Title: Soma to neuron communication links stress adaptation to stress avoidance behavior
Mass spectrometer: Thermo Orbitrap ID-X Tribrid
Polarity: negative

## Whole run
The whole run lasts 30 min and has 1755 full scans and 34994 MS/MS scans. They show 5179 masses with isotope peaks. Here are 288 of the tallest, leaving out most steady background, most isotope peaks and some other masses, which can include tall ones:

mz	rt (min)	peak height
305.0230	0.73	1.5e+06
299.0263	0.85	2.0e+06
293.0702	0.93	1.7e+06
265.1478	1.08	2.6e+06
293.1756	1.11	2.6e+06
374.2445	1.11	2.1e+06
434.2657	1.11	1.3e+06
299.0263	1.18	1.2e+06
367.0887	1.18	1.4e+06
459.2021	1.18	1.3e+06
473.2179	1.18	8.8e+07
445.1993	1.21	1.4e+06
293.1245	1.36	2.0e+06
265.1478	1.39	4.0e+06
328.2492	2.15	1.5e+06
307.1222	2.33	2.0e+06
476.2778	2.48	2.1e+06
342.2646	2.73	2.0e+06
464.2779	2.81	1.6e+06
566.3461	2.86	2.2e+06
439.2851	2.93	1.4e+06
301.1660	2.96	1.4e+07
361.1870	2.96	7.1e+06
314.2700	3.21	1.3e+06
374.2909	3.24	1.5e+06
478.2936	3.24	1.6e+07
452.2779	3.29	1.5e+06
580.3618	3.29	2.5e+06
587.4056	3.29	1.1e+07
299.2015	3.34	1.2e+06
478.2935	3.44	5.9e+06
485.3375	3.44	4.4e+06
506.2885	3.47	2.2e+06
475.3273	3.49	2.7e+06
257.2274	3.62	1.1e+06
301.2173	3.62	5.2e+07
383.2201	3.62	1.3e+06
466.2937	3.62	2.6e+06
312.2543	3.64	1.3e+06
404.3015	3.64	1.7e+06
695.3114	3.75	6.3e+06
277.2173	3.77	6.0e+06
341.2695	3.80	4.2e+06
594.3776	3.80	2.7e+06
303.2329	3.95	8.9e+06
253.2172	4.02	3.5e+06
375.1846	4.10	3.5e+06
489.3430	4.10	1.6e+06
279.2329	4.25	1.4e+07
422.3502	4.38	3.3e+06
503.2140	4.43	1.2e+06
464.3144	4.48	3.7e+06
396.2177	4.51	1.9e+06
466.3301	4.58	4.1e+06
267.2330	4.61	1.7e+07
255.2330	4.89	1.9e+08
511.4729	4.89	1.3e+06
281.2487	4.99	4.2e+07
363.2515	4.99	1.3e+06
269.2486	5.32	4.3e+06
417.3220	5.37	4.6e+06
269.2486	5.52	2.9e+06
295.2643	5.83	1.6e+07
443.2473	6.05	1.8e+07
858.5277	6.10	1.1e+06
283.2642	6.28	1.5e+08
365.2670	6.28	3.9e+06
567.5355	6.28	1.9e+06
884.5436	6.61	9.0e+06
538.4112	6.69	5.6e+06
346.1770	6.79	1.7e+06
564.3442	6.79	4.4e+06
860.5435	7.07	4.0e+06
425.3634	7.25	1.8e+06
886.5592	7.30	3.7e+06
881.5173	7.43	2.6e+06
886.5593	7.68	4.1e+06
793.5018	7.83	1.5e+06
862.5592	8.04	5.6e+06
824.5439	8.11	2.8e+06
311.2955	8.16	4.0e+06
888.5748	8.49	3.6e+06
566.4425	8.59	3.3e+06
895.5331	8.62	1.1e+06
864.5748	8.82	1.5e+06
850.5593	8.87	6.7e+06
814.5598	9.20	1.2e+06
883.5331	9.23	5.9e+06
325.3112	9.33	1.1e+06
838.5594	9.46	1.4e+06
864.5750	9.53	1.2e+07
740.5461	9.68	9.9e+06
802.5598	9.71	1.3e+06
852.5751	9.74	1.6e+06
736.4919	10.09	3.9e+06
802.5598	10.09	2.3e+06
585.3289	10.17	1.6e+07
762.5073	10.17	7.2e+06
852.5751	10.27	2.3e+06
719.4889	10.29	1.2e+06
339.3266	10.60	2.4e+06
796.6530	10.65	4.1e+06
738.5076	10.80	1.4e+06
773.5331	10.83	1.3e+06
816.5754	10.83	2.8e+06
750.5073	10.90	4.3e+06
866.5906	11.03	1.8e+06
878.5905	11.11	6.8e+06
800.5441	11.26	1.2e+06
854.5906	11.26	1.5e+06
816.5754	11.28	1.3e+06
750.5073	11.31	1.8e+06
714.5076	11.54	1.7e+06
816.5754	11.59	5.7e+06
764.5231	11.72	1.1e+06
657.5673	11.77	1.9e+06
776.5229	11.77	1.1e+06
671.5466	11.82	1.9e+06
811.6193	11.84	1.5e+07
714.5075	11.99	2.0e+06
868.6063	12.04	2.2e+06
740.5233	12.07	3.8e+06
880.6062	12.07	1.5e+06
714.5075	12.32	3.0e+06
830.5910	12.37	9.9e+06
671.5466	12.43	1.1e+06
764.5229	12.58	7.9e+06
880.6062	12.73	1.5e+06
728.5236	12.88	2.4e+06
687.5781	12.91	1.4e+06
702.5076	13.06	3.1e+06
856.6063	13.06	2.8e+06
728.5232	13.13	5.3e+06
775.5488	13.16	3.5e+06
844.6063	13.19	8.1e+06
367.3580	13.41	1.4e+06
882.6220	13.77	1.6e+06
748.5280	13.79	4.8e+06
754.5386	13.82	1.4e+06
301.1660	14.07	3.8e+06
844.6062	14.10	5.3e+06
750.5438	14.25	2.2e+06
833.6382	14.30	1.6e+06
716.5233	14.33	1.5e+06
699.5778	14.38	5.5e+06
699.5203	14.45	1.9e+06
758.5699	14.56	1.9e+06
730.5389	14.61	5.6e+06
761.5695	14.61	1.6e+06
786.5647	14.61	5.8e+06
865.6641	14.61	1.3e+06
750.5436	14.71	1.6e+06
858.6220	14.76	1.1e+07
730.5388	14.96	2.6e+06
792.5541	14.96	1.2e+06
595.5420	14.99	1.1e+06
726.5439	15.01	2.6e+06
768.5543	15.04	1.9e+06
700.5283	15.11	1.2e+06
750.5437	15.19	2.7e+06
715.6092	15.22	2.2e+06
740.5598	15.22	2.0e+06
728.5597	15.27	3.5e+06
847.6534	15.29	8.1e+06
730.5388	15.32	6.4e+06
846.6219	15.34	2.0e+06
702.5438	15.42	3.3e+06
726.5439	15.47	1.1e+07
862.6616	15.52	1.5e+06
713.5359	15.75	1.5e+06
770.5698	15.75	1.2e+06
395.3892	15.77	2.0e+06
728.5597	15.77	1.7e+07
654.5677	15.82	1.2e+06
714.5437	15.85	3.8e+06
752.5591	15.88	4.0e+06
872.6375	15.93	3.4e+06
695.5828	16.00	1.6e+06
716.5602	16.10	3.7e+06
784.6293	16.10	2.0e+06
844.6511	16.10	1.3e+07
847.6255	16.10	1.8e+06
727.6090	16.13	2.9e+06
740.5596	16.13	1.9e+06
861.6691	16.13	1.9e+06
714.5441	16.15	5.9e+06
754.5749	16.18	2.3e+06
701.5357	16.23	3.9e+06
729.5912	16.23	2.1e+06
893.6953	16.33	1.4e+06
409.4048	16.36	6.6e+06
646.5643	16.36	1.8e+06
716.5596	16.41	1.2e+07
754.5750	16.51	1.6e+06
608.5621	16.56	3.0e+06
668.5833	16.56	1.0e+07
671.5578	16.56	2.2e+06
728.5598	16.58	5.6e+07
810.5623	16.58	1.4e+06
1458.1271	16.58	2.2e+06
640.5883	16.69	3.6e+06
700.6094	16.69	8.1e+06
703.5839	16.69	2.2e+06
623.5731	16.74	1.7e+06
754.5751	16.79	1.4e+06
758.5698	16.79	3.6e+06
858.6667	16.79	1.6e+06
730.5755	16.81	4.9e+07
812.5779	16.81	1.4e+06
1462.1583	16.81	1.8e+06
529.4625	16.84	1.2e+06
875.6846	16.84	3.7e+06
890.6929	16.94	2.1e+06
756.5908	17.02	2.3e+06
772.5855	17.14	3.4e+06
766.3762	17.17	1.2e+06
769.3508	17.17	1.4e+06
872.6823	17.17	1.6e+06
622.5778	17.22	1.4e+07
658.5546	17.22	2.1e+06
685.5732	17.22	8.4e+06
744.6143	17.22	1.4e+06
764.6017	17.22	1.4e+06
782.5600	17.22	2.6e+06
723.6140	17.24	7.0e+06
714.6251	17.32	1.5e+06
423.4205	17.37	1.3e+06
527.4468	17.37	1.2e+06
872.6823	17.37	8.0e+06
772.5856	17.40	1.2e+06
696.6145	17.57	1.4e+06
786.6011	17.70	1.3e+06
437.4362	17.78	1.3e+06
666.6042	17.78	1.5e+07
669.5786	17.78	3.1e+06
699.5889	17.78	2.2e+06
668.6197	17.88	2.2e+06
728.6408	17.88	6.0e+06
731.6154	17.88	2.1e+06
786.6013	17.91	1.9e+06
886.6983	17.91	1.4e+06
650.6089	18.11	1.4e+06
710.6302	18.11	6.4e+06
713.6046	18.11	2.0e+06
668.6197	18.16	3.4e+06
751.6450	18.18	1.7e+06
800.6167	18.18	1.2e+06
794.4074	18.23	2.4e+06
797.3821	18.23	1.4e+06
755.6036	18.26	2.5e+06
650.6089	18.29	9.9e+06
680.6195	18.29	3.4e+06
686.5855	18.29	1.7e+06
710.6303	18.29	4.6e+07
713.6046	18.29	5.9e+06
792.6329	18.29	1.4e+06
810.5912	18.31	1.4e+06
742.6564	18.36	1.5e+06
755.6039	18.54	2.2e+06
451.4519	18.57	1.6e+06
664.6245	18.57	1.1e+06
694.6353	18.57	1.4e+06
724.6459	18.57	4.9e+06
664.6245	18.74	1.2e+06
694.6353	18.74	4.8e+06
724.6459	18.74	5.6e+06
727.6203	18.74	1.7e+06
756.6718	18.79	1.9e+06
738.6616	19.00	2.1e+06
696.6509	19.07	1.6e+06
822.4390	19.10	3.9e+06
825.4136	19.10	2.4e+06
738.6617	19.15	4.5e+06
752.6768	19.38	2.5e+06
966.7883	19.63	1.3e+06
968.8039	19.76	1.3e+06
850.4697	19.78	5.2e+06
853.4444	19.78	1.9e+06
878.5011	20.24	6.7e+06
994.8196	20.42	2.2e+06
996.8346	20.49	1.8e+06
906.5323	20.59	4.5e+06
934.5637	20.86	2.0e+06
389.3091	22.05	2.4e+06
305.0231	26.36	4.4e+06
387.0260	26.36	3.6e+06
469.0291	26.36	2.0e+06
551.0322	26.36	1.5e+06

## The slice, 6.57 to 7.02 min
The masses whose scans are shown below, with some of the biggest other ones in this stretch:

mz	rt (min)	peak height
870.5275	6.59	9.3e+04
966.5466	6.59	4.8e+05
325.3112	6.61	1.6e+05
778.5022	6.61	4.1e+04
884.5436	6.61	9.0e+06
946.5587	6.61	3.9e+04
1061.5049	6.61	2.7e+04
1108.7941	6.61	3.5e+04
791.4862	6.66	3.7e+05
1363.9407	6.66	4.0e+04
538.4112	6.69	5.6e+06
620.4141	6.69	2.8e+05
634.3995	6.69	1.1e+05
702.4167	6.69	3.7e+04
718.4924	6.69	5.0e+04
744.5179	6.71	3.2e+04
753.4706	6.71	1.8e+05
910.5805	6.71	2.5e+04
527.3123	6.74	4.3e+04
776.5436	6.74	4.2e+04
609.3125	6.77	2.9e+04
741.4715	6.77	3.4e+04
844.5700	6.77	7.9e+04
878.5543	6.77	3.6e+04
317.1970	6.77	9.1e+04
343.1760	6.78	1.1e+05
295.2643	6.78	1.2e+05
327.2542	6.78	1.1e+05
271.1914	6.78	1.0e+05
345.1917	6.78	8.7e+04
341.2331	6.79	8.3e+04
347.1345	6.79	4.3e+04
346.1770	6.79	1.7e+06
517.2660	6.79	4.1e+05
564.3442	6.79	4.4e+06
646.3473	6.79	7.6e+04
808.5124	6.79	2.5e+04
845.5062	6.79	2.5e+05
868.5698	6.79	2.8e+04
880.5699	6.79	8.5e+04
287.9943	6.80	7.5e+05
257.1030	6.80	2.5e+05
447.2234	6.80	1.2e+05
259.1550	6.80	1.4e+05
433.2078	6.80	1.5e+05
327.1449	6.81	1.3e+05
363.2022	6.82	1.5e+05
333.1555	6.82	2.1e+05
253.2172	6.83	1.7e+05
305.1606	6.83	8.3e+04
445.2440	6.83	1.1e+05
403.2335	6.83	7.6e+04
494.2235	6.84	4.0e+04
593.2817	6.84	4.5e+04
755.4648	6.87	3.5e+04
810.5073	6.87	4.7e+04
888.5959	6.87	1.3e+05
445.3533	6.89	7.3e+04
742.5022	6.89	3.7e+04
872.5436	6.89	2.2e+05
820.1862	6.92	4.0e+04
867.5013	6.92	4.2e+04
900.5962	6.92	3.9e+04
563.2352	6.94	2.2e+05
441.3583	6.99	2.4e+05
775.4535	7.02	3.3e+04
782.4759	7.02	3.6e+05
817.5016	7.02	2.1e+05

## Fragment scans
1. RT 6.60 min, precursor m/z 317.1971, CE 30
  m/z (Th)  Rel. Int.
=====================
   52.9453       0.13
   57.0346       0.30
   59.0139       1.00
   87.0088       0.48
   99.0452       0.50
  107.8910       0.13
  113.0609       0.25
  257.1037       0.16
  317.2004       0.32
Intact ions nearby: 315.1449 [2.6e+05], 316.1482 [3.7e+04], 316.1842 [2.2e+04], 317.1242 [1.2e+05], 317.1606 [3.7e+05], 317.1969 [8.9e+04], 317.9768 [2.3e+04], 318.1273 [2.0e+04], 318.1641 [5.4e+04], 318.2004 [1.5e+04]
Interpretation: The ion is C16H29O6-.
Annotated peaks: 317.2004 C16H29O6- (precursor); 113.0609 C6H9O2-; 99.0452 C5H7O2-; 87.0088 C3H3O3-; 59.0139 C2H3O2-; 57.0346 C3H5O-

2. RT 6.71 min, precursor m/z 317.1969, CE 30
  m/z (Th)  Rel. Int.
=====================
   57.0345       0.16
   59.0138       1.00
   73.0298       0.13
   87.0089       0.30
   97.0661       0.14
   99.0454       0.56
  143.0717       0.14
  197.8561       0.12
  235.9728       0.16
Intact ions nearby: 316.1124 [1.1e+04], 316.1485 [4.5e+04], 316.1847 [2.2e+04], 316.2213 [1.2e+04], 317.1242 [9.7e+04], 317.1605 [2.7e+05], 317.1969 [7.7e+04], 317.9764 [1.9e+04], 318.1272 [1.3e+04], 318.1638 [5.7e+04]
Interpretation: The ion is C16H29O6-.
Annotated peaks: 143.0717 C7H11O3- (loss of C9H18O3); 99.0454 C5H7O2-; 97.0661 C6H9O-; 87.0089 C3H3O3-; 73.0298 C3H5O2-; 59.0138 C2H3O2-; 57.0345 C3H5O-

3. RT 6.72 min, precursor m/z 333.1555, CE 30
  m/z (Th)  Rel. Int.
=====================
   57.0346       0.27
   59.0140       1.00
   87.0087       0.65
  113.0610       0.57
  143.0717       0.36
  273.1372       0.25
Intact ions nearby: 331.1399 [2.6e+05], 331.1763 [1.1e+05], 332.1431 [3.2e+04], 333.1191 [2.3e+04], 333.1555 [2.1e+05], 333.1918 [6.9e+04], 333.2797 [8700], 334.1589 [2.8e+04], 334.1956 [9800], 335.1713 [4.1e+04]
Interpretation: The ion is C15H25O8-.
Annotated peaks: 143.0717 C7H11O3- (loss of C8H14O5); 113.0610 C6H9O2-; 87.0087 C3H3O3-; 59.0140 C2H3O2-; 57.0346 C3H5O-

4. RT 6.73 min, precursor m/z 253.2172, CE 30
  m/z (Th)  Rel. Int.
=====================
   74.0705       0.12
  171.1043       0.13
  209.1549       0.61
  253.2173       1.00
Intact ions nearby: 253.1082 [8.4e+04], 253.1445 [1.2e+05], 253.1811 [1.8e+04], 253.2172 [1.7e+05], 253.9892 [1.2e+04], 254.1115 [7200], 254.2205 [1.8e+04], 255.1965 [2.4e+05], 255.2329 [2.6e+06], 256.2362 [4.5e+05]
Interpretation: Likely formula C16H30O2 ([M-H]-, ion C16H29O2-). The spectrum may be mixed.
Annotated peaks: 253.2173 C16H29O2- (precursor); 209.1549 C13H21O2- (loss of C3H8)

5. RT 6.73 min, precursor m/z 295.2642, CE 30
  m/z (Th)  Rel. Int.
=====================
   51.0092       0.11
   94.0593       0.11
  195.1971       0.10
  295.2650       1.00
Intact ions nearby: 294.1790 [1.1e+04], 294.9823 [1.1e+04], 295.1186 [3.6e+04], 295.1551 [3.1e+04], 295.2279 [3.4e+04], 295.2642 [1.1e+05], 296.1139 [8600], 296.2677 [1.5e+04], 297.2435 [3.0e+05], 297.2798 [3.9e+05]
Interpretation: Tentative composition C19H35O2-. A better scan would help confirm this.

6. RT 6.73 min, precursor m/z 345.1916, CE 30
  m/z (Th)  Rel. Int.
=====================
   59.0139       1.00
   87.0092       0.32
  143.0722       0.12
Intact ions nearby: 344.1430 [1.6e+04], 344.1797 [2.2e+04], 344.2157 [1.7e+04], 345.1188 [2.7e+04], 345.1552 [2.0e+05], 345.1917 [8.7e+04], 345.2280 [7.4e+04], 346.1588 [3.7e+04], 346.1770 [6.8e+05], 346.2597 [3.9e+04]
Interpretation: Tentative composition C17H29O7-. The spectrum may be mixed.
Annotated peaks: 143.0722 C7H11O3-; 87.0092 C3H3O3-; 59.0139 C2H3O2-

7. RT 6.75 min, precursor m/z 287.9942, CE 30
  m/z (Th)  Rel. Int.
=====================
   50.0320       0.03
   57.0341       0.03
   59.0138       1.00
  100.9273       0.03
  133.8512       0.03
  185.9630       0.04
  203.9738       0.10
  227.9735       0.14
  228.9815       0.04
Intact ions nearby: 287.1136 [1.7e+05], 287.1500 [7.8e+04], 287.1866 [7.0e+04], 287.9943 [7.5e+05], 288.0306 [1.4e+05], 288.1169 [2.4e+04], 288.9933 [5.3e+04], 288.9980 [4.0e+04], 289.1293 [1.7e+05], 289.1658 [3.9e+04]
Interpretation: Neutral losses: C2H4O2 to 227.9735. Formula candidates: C8H8N3O5P2-, score 0.66; C6H11NO8PS-, score 0.28. The first would be C8H9N3O5P2 as [M-H]-. Assuming C8H8N3O5P2-: assigned product ions: 227.9735 C6H4N3O3P2-, 203.9738 C4H4N3O3P2-, 59.0138 C2H3O2-. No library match.

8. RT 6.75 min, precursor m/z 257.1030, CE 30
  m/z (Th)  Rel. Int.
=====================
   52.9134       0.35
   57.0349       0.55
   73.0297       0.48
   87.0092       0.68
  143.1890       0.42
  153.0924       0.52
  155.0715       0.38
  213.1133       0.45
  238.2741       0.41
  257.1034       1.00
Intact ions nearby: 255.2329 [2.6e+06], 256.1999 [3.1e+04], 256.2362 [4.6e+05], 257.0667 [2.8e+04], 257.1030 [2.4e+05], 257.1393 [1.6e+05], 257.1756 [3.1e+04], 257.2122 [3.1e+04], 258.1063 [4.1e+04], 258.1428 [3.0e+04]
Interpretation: The ion is C12H17O6-.
Annotated peaks: 257.1034 C12H17O6- (precursor); 213.1133 C11H17O4- (loss of CO2); 155.0715 C8H11O3- (loss of C4H6O3); 153.0924 C9H13O2- (loss of C3H4O4); 87.0092 C3H3O3- (loss of C9H14O3); 73.0297 C3H5O2- (loss of C9H12O4); 57.0349 C3H5O-

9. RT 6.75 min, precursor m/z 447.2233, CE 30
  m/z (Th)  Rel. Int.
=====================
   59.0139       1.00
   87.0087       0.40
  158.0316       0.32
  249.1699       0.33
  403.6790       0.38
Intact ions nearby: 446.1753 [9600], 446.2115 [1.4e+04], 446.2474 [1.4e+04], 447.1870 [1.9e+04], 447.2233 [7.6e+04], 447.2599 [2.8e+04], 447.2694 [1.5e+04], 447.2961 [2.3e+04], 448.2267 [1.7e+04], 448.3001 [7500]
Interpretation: The ion is C21H35O10-.
Annotated peaks: 249.1699 C12H25O5- (loss of C9H10O5); 87.0087 C3H3O3-; 59.0139 C2H3O2-

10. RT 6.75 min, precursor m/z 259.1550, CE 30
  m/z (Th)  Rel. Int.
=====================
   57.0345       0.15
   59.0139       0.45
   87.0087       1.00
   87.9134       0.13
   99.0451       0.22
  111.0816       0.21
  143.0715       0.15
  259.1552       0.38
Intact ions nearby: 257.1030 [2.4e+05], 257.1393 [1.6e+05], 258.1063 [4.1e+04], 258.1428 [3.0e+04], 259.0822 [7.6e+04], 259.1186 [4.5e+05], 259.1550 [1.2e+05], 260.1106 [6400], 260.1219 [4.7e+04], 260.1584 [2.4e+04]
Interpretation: The ion is C13H23O5-.
Annotated peaks: 259.1552 C13H23O5- (precursor); 143.0715 C7H11O3- (loss of C6H12O2); 111.0816 C7H11O- (loss of C6H12O4); 99.0451 C5H7O2- (loss of C8H16O3); 87.0087 C3H3O3- (loss of C10H20O2); 59.0139 C2H3O2-; 57.0345 C3H5O-

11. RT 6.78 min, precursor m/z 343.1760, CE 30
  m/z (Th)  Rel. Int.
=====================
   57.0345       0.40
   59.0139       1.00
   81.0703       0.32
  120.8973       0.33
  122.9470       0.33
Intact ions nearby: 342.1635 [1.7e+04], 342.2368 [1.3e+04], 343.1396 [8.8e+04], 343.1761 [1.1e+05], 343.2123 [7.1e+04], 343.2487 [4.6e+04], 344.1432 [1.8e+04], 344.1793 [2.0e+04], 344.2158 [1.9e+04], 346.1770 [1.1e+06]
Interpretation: The ion is C17H27O7-.
Annotated peaks: 81.0703 C6H9-; 59.0139 C2H3O2-; 57.0345 C3H5O-

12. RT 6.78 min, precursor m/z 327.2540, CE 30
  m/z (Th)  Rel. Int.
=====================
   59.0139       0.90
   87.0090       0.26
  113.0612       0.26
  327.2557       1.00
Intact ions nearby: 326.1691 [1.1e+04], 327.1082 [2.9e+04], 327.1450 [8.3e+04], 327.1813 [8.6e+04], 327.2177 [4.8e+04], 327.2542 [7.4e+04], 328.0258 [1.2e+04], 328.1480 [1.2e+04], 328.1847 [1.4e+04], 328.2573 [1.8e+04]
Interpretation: The ion is C19H35O4-.
Annotated peaks: 327.2557 C19H35O4- (precursor); 113.0612 C6H9O2-; 87.0090 C3H3O3-; 59.0139 C2H3O2-

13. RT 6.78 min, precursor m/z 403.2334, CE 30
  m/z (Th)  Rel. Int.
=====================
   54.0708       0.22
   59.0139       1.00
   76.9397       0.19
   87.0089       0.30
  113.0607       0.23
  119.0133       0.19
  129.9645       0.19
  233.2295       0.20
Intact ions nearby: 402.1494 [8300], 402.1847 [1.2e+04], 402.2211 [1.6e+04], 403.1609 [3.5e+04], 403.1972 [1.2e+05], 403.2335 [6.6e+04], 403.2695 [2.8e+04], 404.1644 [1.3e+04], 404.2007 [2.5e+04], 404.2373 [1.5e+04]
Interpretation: The ion is C20H35O8-.
Annotated peaks: 113.0607 C6H9O2-; 87.0089 C3H3O3-; 59.0139 C2H3O2-

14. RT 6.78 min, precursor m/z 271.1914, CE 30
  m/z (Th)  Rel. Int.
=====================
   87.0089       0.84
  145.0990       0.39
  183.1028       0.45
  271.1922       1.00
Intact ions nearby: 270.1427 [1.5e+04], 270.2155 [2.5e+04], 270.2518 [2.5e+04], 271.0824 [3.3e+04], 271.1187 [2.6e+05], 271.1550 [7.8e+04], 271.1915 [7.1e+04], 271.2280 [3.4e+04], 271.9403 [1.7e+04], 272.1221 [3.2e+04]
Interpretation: The ion is C15H27O4-.
Annotated peaks: 271.1922 C15H27O4- (precursor); 183.1028 C10H15O3- (loss of C5H12O); 87.0089 C3H3O3- (loss of C12H24O)

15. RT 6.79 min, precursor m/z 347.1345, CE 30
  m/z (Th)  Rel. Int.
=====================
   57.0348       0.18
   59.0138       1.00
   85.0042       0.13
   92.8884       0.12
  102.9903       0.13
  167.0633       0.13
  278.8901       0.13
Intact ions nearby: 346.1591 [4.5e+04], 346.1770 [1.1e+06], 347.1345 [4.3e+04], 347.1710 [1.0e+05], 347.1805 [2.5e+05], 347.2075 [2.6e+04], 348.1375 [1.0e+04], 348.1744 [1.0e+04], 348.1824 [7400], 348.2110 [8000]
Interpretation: Tentative composition C15H23O9-. The spectrum may be mixed.
Annotated peaks: 59.0138 C2H3O2-; 57.0348 C3H5O-

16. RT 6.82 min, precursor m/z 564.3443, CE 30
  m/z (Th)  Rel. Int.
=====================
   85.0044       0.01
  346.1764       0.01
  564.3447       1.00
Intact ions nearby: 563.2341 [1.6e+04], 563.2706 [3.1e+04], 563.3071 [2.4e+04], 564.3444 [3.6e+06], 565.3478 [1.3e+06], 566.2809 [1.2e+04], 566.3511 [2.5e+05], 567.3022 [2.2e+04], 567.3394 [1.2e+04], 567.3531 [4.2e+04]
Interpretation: Tentative composition C33H46N3O5-.
Annotated peaks: 564.3447 C33H46N3O5- (precursor); 346.1764 C18H24N3O4-; 85.0044 C2HN2O2-

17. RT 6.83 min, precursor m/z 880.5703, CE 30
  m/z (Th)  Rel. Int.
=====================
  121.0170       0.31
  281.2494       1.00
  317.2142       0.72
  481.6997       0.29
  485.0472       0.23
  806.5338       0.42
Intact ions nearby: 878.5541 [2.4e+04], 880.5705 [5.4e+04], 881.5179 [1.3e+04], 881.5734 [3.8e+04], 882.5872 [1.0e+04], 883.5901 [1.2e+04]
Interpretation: Likely formula C46H80NO9P ([M+CH3COO]-, ion C48H83NO11P-).
Annotated peaks: 806.5338 C45H77NO9P- (loss of C3H6O2); 317.2142 C23H27N-•; 281.2494 C18H33O2-

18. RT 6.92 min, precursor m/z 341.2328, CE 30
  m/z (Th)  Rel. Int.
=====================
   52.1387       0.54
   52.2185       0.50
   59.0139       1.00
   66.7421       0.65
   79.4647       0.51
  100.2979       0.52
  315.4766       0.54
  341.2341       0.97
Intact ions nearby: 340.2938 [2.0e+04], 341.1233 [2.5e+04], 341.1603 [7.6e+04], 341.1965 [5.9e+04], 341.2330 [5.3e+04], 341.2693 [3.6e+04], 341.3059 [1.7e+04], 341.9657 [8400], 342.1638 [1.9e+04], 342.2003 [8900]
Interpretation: The ion is C19H33O5-. A better scan would help confirm this. Much of the strong signal is not assigned to this ion. The spectrum may be mixed.

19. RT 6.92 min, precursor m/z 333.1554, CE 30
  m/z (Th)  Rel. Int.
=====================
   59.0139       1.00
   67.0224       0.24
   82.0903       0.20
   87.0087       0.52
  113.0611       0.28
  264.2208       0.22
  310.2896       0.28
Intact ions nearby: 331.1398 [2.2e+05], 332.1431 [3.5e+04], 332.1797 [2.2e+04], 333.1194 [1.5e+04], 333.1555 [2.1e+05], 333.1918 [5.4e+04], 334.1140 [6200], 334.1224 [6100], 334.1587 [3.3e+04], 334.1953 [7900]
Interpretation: Tentative composition C15H25O8-.
Annotated peaks: 113.0611 C6H9O2-; 87.0087 C3H3O3-; 59.0139 C2H3O2-

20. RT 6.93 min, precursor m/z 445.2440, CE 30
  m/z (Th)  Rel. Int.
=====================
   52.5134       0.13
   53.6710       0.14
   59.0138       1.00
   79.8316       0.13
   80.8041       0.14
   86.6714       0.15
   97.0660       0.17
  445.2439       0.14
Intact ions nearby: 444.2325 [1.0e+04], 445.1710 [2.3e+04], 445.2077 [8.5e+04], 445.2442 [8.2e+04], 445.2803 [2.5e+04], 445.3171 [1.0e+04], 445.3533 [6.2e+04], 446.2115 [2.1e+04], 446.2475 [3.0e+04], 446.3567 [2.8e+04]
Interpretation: Tentative composition C22H37O9-. A better scan would help confirm this. The spectrum may be mixed.
Annotated peaks: 445.2439 C22H37O9- (precursor); 97.0660 C6H9O-; 59.0138 C2H3O2-

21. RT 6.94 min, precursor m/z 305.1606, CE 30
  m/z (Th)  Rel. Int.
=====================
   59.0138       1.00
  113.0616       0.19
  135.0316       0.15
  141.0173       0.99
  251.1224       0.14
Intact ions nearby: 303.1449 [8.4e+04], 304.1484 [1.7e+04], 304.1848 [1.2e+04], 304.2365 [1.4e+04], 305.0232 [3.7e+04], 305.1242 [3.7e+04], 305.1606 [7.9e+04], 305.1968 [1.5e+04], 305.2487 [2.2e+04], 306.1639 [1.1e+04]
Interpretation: Tentative composition C14H25O7-. The spectrum may be mixed.

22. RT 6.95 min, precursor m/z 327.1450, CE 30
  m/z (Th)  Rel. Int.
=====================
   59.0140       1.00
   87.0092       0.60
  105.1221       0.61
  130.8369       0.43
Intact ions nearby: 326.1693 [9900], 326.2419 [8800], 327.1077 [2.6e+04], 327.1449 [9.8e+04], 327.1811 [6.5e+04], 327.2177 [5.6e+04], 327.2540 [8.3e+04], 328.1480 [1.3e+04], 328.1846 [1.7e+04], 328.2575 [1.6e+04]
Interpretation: Tentative composition C16H23O7-. The spectrum may be mixed.
Annotated peaks: 87.0092 C3H3O3-; 59.0140 C2H3O2-

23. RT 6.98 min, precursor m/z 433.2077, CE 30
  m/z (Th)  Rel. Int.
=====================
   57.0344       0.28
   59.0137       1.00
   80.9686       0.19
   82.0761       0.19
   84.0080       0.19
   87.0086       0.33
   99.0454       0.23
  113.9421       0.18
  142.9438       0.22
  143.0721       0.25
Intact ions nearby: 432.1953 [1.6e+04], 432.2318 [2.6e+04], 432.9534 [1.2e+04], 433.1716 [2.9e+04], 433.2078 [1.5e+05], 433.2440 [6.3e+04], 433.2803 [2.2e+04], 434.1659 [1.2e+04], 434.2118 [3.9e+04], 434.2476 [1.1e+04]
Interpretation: Tentative composition C20H33O10-.
Annotated peaks: 143.0721 C7H11O3-; 99.0454 C5H7O2-; 87.0086 C3H3O3-; 59.0137 C2H3O2-; 57.0344 C3H5O-

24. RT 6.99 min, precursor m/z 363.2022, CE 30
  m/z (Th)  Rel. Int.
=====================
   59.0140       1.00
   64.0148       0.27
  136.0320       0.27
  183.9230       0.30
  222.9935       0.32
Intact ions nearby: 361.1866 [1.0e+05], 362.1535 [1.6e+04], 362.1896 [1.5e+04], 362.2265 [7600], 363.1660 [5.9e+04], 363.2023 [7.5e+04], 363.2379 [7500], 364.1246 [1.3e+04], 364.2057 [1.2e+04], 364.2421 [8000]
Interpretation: Tentative composition C17H31O8-.
Annotated peaks: 59.0140 C2H3O2-

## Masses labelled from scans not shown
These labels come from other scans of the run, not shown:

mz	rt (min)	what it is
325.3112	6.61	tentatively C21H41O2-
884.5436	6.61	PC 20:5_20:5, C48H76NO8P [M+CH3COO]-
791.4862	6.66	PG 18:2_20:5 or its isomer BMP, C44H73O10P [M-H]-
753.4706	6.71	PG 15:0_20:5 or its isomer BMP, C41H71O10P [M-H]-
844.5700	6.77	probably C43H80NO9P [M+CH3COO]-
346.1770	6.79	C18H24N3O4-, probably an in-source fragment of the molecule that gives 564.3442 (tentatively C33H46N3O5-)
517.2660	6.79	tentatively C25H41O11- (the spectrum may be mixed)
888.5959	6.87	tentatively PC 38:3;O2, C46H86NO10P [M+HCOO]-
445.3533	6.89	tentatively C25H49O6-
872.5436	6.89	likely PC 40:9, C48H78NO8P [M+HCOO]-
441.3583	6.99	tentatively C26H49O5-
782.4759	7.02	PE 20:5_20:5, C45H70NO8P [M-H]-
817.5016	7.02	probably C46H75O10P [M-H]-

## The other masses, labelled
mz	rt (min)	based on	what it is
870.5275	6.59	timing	probably [M+HCOO]- of the molecule that gives 884.5436 (PC 20:5_20:5)
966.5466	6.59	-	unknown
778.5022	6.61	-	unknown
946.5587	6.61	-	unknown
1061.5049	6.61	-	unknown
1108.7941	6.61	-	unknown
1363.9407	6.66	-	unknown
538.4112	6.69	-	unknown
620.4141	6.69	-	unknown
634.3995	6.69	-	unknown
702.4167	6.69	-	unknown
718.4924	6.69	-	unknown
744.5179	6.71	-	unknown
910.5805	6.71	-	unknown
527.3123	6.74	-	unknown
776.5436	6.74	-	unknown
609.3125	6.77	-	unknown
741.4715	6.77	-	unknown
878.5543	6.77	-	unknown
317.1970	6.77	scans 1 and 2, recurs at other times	C16H29O6- (perhaps background, or a peak's tail)
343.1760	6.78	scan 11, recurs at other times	C17H27O7- (perhaps background, or a peak's tail)
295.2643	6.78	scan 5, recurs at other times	tentatively C19H35O2- (perhaps background, or a peak's tail)
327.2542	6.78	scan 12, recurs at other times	C19H35O4- (perhaps background, or a peak's tail)
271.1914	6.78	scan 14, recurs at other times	C15H27O4- (perhaps background, or a peak's tail)
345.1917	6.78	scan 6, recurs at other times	tentatively C17H29O7- (the spectrum may be mixed) (perhaps background, or a peak's tail)
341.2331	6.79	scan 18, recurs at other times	probably C19H33O5- (the spectrum may be mixed) (perhaps background, or a peak's tail)
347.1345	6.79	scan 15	tentatively C15H23O9- (the spectrum may be mixed)
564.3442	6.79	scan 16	tentatively C33H46N3O5-
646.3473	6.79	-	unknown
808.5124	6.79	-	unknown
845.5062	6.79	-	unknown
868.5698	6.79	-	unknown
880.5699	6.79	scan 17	probably C46H80NO9P [M+CH3COO]-
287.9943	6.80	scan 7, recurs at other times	unknown (perhaps background, or a peak's tail)
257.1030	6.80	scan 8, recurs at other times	C12H17O6- (perhaps background, or a peak's tail)
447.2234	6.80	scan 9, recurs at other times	C21H35O10- (perhaps background, or a peak's tail)
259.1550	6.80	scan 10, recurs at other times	C13H23O5- (perhaps background, or a peak's tail)
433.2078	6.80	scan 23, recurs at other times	tentatively C20H33O10- (perhaps background, or a peak's tail)
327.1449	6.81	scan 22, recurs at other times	tentatively C16H23O7- (the spectrum may be mixed) (perhaps background, or a peak's tail)
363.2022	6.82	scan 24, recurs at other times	tentatively C17H31O8- (perhaps background, or a peak's tail)
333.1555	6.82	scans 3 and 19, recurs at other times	C15H25O8- (perhaps background, or a peak's tail)
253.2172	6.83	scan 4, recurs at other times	probably C16H30O2 [M-H]- (the spectrum may be mixed) (perhaps background, or a peak's tail)
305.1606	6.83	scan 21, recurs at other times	tentatively C14H25O7- (the spectrum may be mixed) (perhaps background, or a peak's tail)
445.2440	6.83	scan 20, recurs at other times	tentatively C22H37O9- (the spectrum may be mixed) (perhaps background, or a peak's tail)
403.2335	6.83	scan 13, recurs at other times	C20H35O8- (perhaps background, or a peak's tail)
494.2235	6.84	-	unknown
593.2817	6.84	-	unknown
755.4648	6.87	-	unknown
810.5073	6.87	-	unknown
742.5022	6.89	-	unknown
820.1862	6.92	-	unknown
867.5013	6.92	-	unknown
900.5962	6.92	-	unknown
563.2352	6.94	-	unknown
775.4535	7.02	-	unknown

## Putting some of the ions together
- At 6.61 min, 2 masses probably come from one molecule, PC 20:5_20:5 (C48H76NO8P): 884.5436 [M+CH3COO]- and 870.5275 [M+HCOO]-.